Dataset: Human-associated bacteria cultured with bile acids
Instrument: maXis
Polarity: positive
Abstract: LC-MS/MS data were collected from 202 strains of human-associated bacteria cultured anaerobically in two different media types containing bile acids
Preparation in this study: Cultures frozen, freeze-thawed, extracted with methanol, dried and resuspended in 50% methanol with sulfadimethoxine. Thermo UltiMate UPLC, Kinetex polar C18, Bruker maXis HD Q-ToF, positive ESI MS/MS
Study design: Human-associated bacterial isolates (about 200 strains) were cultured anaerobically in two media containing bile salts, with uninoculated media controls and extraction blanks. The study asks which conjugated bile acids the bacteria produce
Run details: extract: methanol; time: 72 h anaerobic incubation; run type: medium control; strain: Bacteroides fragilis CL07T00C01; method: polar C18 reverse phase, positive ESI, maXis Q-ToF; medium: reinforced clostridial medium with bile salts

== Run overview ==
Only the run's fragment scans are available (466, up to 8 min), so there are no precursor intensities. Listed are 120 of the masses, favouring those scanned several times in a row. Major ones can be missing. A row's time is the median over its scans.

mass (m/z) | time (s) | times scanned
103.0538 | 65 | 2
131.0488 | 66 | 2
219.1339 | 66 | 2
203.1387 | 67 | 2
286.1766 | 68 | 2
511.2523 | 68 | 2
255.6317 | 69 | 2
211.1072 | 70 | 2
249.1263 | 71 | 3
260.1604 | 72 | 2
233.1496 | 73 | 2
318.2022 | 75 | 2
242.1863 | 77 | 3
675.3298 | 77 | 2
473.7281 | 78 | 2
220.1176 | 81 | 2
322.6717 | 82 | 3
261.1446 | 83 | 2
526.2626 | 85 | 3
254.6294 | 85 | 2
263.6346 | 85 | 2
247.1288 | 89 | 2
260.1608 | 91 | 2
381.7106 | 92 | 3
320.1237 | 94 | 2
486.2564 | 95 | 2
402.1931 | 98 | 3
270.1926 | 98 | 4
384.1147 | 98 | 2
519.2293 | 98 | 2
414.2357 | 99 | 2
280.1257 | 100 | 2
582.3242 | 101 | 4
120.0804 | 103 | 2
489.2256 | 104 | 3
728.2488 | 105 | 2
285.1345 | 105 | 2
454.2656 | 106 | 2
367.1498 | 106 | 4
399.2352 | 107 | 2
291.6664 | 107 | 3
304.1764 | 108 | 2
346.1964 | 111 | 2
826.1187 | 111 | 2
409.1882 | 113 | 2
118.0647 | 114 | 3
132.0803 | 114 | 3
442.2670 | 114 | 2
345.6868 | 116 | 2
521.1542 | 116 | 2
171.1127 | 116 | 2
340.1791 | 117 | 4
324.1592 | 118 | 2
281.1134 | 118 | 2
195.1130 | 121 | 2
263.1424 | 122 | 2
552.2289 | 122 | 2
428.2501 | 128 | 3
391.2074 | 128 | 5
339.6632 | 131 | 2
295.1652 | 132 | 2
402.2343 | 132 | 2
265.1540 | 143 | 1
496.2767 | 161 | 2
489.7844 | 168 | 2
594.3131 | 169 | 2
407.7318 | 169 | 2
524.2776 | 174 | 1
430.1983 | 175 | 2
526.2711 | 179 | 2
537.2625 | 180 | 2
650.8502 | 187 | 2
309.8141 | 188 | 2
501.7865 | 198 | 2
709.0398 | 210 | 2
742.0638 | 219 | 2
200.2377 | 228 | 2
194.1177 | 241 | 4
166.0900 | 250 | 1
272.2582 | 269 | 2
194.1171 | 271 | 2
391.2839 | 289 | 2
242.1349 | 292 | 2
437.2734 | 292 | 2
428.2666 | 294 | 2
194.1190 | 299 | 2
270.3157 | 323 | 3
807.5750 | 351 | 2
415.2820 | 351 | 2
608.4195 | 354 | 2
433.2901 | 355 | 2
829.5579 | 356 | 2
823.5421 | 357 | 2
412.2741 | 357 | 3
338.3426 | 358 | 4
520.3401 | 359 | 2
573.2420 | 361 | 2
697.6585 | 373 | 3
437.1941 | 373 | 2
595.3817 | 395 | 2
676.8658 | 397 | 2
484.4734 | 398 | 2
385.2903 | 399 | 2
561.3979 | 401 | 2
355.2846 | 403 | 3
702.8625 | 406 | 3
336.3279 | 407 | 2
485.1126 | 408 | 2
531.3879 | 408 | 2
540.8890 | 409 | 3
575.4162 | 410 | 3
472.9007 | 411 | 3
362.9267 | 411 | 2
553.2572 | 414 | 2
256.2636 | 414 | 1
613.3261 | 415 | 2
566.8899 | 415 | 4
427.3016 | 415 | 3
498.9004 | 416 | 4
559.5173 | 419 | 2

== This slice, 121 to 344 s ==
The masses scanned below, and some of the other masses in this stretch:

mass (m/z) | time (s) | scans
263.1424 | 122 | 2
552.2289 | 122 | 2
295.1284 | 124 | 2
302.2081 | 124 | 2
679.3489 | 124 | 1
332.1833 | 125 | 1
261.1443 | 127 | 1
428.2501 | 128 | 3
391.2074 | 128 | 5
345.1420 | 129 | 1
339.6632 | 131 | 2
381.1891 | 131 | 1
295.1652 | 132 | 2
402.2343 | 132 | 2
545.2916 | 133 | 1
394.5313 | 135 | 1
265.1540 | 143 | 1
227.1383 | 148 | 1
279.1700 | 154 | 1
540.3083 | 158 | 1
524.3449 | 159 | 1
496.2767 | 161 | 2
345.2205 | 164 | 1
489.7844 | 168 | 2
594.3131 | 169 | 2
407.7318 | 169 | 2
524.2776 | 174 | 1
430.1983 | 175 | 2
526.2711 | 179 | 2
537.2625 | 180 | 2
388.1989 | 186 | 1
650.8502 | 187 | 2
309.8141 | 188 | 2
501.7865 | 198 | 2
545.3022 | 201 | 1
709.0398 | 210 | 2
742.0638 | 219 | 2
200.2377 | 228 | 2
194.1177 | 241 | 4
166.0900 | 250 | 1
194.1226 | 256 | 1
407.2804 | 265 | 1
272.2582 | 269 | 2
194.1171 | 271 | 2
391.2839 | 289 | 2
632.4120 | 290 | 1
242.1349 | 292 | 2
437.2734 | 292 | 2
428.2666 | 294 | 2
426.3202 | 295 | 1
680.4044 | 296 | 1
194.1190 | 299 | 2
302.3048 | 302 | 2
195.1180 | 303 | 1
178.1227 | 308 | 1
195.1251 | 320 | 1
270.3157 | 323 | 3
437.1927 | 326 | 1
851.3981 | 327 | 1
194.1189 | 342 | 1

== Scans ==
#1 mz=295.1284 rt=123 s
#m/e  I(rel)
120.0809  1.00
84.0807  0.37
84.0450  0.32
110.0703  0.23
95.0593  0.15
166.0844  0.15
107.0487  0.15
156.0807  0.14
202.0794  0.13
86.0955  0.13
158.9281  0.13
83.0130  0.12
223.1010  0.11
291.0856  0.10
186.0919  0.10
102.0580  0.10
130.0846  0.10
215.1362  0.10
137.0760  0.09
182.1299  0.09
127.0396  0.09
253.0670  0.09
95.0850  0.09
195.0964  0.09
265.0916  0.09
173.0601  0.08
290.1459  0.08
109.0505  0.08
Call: Ion C14H19N2O5+, likely [M+H]+ of C14H18N2O5; structure open. Class: Carboxylic acids and derivatives.
Candidates for C14H18N2O5 [M+H]+, with the chance of each: 0.36 Glutamylphenylalanine, NC(CCC(=O)NC(Cc1ccccc1)C(=O)O)C(=O)O; 0.05 4-amino-4-[(1-carboxy-2-phenylethyl)carbamoyl]butanoic acid, NC(CCC(=O)O)C(=O)NC(Cc1ccccc1)C(=O)O; 0.59 none of these
Fragment ions: m/z 195.0964 C6H15N2O5+; m/z 186.0919 C12H12NO+; m/z 173.0601 C11H9O2+; m/z 156.0807 C11H10N+; m/z 127.0396 C6H7O3+; m/z 120.0809 C8H10N+; m/z 109.0505 C3H9O4+; m/z 107.0487 C7H7O+; m/z 95.0850 C7H11+; m/z 86.0955 C5H12N+; m/z 84.0807 C5H10N+; m/z 84.0450 C4H6NO+; m/z 83.0130 C4H3O2+

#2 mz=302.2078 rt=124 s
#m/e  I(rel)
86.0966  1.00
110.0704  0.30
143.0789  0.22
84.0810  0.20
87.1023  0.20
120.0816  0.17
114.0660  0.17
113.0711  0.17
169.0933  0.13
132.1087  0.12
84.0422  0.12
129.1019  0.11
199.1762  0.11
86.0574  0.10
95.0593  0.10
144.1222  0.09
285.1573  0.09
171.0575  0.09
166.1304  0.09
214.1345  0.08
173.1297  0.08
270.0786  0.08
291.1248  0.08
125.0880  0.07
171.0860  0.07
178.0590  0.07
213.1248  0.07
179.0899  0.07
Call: Ion formula probably C14H28N3O4+.
Fragment ions: m/z 214.1345 C13H16N3+; m/z 129.1019 C6H13N2O+; m/z 120.0816 C8H10N+; m/z 114.0660 C4H8N3O+; m/z 113.0711 C5H9N2O+; m/z 110.0704 C5H8N3+; m/z 86.0966 C5H12N+; m/z 84.0810 C5H10N+

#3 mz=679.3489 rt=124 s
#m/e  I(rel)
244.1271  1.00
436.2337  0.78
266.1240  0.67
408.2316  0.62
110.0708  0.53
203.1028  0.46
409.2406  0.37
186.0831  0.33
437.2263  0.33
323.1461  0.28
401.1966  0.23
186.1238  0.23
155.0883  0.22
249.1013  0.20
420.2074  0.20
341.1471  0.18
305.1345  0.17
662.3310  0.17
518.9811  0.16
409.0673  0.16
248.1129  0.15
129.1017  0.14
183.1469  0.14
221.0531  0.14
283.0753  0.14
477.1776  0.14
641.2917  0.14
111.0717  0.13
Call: Ion formula probably C29H47N10O9+. This scan alone may not settle the call.
Candidates for C29H46N10O9 [M+H]+, with the chance of each: 0.21 CC(C)CC(NC(=O)CNC(=O)C(CCC(N)=O)NC(=O)C(N)Cc1cnc[nH]1)C(=O)N1CCCC1C(=O)NC(CCC(N)=O)C(=O)O; 0.04 CC(NC(=O)C(NC(=O)C(Cc1cnc[nH]1)NC(=O)C(N)CCC(N)=O)C(C)C)C(=O)N1CCCC1C(=O)NC(CCC(N)=O)C(=O)O (in silico); 0.75 none of these
Fragment ions: m/z 249.1013 C16H13N2O+; m/z 186.1238 C8H16N3O2+; m/z 129.1017 C6H13N2O+; m/z 110.0708 C5H8N3+

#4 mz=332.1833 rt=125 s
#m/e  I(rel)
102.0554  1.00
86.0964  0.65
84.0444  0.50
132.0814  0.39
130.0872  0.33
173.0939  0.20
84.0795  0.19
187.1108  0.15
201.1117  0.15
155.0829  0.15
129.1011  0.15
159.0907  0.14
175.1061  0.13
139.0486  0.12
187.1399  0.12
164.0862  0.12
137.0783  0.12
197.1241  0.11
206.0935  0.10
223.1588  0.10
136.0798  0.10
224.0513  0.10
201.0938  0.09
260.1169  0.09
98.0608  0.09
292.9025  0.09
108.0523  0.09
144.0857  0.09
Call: Ion formula probably C17H27NNaO4+.
Fragment ions: m/z 206.0935 C12H14O3+•; m/z 201.1117 C10H17O4+; m/z 187.1108 C13H15O+; m/z 173.0939 C10H14NaO+; m/z 132.0814 C9H10N+; m/z 102.0554 C4H8NO2+; m/z 98.0608 C5H8NO+; m/z 86.0964 C5H12N+; m/z 84.0444 C4H6NO+

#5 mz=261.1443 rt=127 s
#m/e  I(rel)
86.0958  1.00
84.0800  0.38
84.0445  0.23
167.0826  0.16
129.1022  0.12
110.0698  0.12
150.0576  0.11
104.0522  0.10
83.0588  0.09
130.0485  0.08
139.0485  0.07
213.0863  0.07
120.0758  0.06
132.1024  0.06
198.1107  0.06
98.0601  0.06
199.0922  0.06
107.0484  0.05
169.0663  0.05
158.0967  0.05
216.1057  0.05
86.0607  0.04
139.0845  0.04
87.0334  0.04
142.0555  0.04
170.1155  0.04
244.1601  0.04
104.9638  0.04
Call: Ion C11H21N2O5+, likely [M+H]+ of C11H20N2O5; structure open. Class: Carboxylic acids and derivatives.
Candidates for C11H20N2O5 [M+H]+, with the chance of each: 0.05 gamma-Glu-Ile, CCC(C)C(NC(=O)CCC(N)C(=O)O)C(=O)O; 0.04 Glu-Leu, CC(C)CC(NC(=O)C(N)CCC(=O)O)C(=O)O; 0.04 gamma-Glutamylleucine, CC(C)CC(NC(=O)CCC(N)C(=O)O)C(=O)O; 0.87 none of these
Fragment ions: m/z 213.0863 C9H13N2O4+; m/z 132.1024 C6H14NO2+; m/z 129.1022 C6H13N2O+; m/z 107.0484 C7H7O+; m/z 98.0601 C5H8NO+; m/z 86.0958 C5H12N+; m/z 86.0607 C4H8NO+; m/z 84.0800 C5H10N+; m/z 84.0445 C4H6NO+

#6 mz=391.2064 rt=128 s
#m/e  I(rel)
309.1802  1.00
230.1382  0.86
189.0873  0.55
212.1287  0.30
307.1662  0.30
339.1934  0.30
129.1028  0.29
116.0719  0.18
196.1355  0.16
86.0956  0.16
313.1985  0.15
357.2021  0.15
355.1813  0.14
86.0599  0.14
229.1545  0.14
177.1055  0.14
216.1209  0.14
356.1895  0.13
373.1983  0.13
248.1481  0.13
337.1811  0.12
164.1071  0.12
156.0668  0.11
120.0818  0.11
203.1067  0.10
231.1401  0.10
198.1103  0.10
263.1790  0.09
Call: Ion C17H31N2O8+, likely [M+H]+ of C17H30N2O8; structure open. This scan alone may not settle the call.
Fragment ions: m/z 373.1983 C17H29N2O7+ (loss of H2O); m/z 309.1802 C16H25N2O4+; m/z 307.1662 C16H23N2O4+; m/z 248.1481 C11H22NO5+; m/z 230.1382 C11H20NO4+; m/z 229.1545 C11H21N2O3+; m/z 212.1287 C11H18NO3+; m/z 203.1067 C13H15O2+; m/z 189.0873 C7H13N2O4+; m/z 164.1071 C10H14NO+; m/z 129.1028 C6H13N2O+; m/z 86.0956 C5H12N+; m/z 86.0599 C4H8NO+

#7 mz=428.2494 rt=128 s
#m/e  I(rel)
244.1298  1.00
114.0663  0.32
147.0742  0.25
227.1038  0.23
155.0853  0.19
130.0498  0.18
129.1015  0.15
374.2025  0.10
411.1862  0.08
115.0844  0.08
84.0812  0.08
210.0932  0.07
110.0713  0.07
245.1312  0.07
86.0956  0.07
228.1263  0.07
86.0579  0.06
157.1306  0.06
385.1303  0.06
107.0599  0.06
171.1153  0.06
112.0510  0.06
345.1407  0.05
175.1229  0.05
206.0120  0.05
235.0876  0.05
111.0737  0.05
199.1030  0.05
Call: Ion C19H34N5O6+, likely [M+H]+ of C19H33N5O6; structure open. Class: Polypeptides. This scan alone may not settle the call.
Candidates for C19H33N5O6 [M+H]+, with the chance of each: 0.11 CCC(C)C(NC(=O)C(C)N)C(=O)N1CCCC1C(=O)NC(CCC(N)=O)C(=O)O (in silico); 0.07 CC(C)CC(NC(=O)C(C)N)C(=O)N1CCCC1C(=O)NC(CCC(N)=O)C(=O)O (in silico); 0.82 none of these
Fragment ions: m/z 374.2025 C15H28N5O6+ (loss of C4H6); m/z 244.1298 C10H18N3O4+; m/z 235.0876 C15H11N2O+; m/z 227.1038 C10H15N2O4+; m/z 199.1030 C4H15N4O5+; m/z 175.1229 C11H15N2+; m/z 155.0853 C12H11+; m/z 130.0498 C5H8NO3+; m/z 129.1015 C6H13N2O+; m/z 114.0663 C4H8N3O+; m/z 112.0510 C4H6N3O+; m/z 110.0713 C5H8N3+; m/z 107.0599 C6H7N2+; m/z 86.0956 C5H12N+; m/z 84.0812 C5H10N+

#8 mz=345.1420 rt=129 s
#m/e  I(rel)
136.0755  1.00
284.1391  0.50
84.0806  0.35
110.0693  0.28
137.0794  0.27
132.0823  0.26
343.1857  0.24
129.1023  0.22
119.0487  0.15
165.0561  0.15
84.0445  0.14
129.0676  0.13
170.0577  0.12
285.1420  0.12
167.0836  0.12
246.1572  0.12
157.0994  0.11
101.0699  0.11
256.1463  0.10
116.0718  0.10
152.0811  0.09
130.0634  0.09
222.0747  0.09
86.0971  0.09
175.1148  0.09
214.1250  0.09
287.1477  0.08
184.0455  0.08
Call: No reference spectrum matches. No formula scored well. Fragments with one fitting formula: 152.0811 C7H10N3O+, 86.0971 C5H12N+, 84.0806 C5H10N+, 84.0445 C4H6NO+.

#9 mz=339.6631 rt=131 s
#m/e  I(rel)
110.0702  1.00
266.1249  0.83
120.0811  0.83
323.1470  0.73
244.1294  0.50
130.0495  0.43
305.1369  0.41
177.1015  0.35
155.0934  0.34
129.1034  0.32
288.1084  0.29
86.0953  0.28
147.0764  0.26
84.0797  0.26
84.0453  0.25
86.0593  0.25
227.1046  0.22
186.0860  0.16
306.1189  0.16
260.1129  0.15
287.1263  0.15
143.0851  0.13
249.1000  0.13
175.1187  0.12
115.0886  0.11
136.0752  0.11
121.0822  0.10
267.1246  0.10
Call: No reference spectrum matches. No formula scored well. Fragments with one fitting formula: 130.0495 C5H8NO3+, 120.0811 C8H10N+, 86.0593 C4H8NO+, 84.0453 C4H6NO+.

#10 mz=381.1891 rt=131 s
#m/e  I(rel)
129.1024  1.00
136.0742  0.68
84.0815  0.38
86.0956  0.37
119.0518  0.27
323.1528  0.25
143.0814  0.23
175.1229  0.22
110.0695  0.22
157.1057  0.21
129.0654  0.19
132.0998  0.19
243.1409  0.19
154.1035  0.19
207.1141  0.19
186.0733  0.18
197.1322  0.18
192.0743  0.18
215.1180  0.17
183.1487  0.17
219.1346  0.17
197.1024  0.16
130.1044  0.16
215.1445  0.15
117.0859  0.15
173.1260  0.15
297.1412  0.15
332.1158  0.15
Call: Ion formula probably C15H29N2O9+. The call may need more than this one scan.

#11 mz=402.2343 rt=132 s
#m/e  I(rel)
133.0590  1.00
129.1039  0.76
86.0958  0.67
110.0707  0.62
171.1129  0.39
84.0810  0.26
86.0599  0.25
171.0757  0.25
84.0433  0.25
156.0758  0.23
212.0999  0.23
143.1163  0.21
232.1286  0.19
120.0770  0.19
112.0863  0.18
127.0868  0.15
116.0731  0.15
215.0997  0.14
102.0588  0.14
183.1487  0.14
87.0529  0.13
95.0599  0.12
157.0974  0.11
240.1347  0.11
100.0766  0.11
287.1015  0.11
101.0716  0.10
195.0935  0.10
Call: Ion C17H32N5O6+, likely [M+H]+ of C17H31N5O6; structure open.
Fragment ions: m/z 240.1347 C11H18N3O3+; m/z 232.1286 C9H18N3O4+; m/z 215.0997 C4H15N4O6+; m/z 183.1487 C10H19N2O+; m/z 171.1129 C8H15N2O2+; m/z 171.0757 C7H11N2O3+; m/z 157.0974 C7H13N2O2+; m/z 156.0758 C6H10N3O2+; m/z 127.0868 C6H11N2O+; m/z 120.0770 C3H10N3O2+; m/z 112.0863 C5H10N3+; m/z 110.0707 C5H8N3+; m/z 101.0716 C4H9N2O+; m/z 100.0766 C5H10NO+; m/z 95.0599 C5H7N2+; m/z 86.0958 C5H12N+; m/z 86.0599 C4H8NO+; m/z 84.0810 C5H10N+

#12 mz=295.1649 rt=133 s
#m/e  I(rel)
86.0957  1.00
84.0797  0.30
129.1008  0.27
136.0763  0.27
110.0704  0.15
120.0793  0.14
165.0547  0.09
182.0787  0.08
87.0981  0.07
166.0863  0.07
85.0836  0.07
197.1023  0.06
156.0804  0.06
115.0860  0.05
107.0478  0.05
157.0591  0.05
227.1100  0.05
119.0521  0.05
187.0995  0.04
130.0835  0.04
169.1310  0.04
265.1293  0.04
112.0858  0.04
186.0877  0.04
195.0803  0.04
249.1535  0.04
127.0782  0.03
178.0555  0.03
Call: Ion C15H23N2O4+, likely [M+H]+ of C15H22N2O4; structure open. This scan alone may not settle the call.
Candidates for C15H22N2O4 [M+H]+, with the chance of each: 0.11 H-Leu-Tyr-OH, CC(C)CC(N)C(=O)NC(Cc1ccc(O)cc1)C(=O)O; 0.89 none of these
Fragment ions: m/z 166.0863 C9H12NO2+; m/z 165.0547 C9H9O3+; m/z 156.0804 C11H10N+; m/z 136.0763 C8H10NO+; m/z 115.0860 C5H11N2O+; m/z 86.0957 C5H12N+

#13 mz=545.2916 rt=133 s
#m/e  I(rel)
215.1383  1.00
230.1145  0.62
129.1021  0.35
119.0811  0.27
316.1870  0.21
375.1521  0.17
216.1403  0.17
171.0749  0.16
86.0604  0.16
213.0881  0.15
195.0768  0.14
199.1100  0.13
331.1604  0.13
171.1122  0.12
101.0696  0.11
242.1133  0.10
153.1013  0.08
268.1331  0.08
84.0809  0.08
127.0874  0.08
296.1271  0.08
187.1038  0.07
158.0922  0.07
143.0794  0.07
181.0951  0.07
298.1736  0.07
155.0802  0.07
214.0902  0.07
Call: Ion C23H41N6O9+, likely [M+H]+ of C23H40N6O9; structure open.
Candidates for C23H40N6O9 [M+H]+, with the chance of each: 0.12 CC(C)C(NC(=O)C1CCCN1C(=O)C(NC(=O)C(CCC(N)=O)NC(=O)C(N)C(C)O)C(C)O)C(=O)O (in silico); 0.88 none of these
Fragment ions: m/z 375.1521 C14H23N4O8+; m/z 331.1604 C13H23N4O6+; m/z 316.1870 C14H26N3O5+; m/z 296.1271 C18H18NO3+; m/z 268.1331 C17H18NO2+; m/z 242.1133 C10H16N3O4+; m/z 215.1383 C10H19N2O3+; m/z 199.1100 C12H13N3+•; m/z 195.0768 C9H11N2O3+; m/z 171.1122 C8H15N2O2+; m/z 171.0749 C5H9N5O2+•; m/z 158.0922 C6H12N3O2+; m/z 153.1013 C8H13N2O+; m/z 129.1021 C6H13N2O+; m/z 127.0874 C6H11N2O+; m/z 119.0811 C4H11N2O2+; m/z 86.0604 C4H8NO+; m/z 84.0809 C5H10N+

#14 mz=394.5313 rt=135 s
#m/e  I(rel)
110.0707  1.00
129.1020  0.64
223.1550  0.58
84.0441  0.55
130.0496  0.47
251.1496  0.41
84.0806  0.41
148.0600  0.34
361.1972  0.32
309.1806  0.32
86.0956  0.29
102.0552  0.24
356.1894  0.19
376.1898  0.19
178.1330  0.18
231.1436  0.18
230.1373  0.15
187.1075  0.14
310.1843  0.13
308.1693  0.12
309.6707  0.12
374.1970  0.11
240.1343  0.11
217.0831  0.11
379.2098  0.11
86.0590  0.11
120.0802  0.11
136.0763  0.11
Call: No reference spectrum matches. No formula scored well. Fragments with one fitting formula: 136.0763 C8H10NO+, 130.0496 C5H8NO3+, 120.0802 C8H10N+, 110.0707 C5H8N3+, 102.0552 C4H8NO2+, 86.0956 C5H12N+, 84.0806 C5H10N+, 84.0441 C4H6NO+.

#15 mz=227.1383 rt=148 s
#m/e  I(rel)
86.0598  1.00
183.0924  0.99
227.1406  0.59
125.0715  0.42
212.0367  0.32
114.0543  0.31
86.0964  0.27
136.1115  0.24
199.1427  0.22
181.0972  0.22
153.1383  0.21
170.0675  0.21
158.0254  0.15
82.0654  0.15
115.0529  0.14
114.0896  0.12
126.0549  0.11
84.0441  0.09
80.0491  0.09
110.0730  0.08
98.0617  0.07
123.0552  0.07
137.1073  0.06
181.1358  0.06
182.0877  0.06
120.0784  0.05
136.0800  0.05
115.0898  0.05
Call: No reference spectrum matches. No formula scored well. Neutral losses: CO to 199.1427, C2H6O to 181.0972, C2H2O3 to 153.1383. Fragments with one fitting formula: 153.1383 C9H17N2+, 137.1073 C8H13N2+, 136.1115 C9H14N+, 125.0715 C6H9N2O+, 114.0543 C5H8NO2+, 86.0964 C5H12N+, 86.0598 C4H8NO+, 84.0441 C4H6NO+, 82.0654 C5H8N+, 80.0491 C5H6N+.

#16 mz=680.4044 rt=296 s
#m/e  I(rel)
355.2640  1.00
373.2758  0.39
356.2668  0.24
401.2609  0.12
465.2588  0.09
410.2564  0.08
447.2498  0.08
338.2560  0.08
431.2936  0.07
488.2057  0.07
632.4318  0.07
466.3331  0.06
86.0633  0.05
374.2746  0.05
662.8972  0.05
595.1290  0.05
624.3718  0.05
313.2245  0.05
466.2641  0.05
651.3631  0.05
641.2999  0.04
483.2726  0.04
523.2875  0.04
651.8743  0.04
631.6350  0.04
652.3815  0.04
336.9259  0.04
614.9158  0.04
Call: Ion formula probably C36H58NO11+. This scan alone may not settle the call.
Fragment ions: m/z 624.3718 C33H54NO10+ (loss of C3H4O); m/z 523.2875 C28H43O9+; m/z 466.3331 C30H44NO3+; m/z 466.2641 C21H40NO10+; m/z 355.2640 C24H35O2+

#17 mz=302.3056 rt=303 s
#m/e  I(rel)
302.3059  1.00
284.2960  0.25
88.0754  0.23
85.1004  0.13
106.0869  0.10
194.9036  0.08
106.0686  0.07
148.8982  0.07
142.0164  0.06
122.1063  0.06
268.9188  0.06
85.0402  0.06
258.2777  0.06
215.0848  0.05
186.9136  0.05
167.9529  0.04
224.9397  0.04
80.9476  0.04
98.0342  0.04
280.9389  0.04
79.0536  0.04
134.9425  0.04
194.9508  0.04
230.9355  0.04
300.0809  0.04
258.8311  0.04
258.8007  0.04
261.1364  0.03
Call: The ion is C18H40NO2+.

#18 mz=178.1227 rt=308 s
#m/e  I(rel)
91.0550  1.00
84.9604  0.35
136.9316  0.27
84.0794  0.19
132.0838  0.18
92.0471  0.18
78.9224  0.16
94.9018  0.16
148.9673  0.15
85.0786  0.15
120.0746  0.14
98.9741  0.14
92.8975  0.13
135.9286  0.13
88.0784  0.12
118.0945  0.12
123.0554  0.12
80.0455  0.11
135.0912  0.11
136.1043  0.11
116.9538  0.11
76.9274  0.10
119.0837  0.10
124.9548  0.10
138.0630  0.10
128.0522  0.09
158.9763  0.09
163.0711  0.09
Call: The ion is C11H16NO+. Much of the strong signal is not assigned to this ion.

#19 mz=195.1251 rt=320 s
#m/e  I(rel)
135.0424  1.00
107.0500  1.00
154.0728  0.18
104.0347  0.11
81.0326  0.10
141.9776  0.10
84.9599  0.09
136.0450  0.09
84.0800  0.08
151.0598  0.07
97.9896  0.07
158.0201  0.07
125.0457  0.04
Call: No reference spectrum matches. No formula scored well. Fragments with one fitting formula: 84.0800 C5H10N+.

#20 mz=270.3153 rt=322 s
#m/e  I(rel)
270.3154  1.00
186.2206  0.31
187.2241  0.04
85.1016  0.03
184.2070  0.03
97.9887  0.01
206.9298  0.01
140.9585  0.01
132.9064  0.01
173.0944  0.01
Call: The ion is C18H40N+. This scan alone may not settle the call.
Fragment ions: m/z 270.3154 C18H40N+ (precursor); m/z 186.2206 C12H28N+ (loss of C6H12); m/z 184.2070 C12H26N+ (loss of C6H14); m/z 85.1016 C6H13+

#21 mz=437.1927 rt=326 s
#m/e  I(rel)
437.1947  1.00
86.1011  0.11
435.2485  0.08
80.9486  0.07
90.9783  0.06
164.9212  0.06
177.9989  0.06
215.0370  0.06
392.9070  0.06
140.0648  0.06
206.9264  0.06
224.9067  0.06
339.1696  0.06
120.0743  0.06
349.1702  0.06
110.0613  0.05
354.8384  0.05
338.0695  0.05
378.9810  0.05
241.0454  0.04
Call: Ion formula probably C24H30NaO6+. This scan alone may not settle the call.

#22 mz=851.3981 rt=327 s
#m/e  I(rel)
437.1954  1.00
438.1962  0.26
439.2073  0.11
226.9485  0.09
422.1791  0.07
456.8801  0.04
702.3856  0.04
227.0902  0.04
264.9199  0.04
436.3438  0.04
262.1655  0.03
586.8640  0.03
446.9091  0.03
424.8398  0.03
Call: Ion formula probably C48H60NaO12+. This scan alone may not settle the call.

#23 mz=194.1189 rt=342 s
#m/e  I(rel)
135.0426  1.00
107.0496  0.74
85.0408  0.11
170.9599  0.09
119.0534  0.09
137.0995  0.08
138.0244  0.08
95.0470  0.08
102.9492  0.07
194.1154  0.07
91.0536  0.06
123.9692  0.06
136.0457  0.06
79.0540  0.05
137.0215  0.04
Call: Ion formula probably C11H16NO2+. This scan alone may not settle the call.

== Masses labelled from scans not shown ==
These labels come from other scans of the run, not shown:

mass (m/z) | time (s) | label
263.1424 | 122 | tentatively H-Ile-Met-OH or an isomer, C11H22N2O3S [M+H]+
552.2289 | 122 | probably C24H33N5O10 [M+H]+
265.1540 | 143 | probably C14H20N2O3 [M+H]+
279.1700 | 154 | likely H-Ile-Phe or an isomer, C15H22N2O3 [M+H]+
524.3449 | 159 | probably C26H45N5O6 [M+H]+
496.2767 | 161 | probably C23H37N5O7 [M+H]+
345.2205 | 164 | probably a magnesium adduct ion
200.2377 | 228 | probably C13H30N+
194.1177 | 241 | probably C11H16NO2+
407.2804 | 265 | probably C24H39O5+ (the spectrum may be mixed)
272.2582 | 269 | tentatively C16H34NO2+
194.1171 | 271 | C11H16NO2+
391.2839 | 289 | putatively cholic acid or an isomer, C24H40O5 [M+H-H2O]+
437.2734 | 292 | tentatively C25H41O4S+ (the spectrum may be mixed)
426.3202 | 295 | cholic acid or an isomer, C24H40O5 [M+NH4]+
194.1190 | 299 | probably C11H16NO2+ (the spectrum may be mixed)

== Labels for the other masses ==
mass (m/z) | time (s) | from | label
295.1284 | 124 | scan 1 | probably C14H18N2O5 [M+H]+
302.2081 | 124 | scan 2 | tentatively C14H28N3O4+
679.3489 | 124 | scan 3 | tentatively C29H47N10O9+
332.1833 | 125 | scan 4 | tentatively C17H27NNaO4+
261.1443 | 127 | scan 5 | probably C11H20N2O5 [M+H]+
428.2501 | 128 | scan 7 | probably C19H33N5O6 [M+H]+
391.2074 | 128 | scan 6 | probably C17H30N2O8 [M+H]+
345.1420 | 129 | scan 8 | no label
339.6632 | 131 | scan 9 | no label
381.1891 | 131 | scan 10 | tentatively C15H29N2O9+
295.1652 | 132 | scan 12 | probably C15H22N2O4 [M+H]+
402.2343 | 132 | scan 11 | probably C17H31N5O6 [M+H]+
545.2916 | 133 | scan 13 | probably C23H40N6O9 [M+H]+
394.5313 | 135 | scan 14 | no label
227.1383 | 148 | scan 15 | no label
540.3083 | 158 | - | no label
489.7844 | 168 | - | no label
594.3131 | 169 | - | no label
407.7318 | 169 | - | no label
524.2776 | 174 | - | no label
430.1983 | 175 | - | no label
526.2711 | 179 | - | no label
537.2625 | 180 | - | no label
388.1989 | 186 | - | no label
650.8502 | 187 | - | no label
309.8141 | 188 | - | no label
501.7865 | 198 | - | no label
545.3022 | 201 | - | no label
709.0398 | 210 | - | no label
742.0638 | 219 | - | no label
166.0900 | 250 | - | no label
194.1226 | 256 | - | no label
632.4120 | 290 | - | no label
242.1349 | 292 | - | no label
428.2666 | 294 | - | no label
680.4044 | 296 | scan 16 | tentatively C36H58NO11+
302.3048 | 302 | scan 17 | probably C18H40NO2+
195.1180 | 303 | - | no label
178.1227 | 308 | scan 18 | probably C11H16NO+ (the spectrum may be mixed)
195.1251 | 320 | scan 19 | no label
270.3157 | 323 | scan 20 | probably C18H40N+
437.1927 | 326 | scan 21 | tentatively C24H30NaO6+
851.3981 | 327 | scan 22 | tentatively C48H60NaO12+
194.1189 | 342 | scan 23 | tentatively C11H16NO2+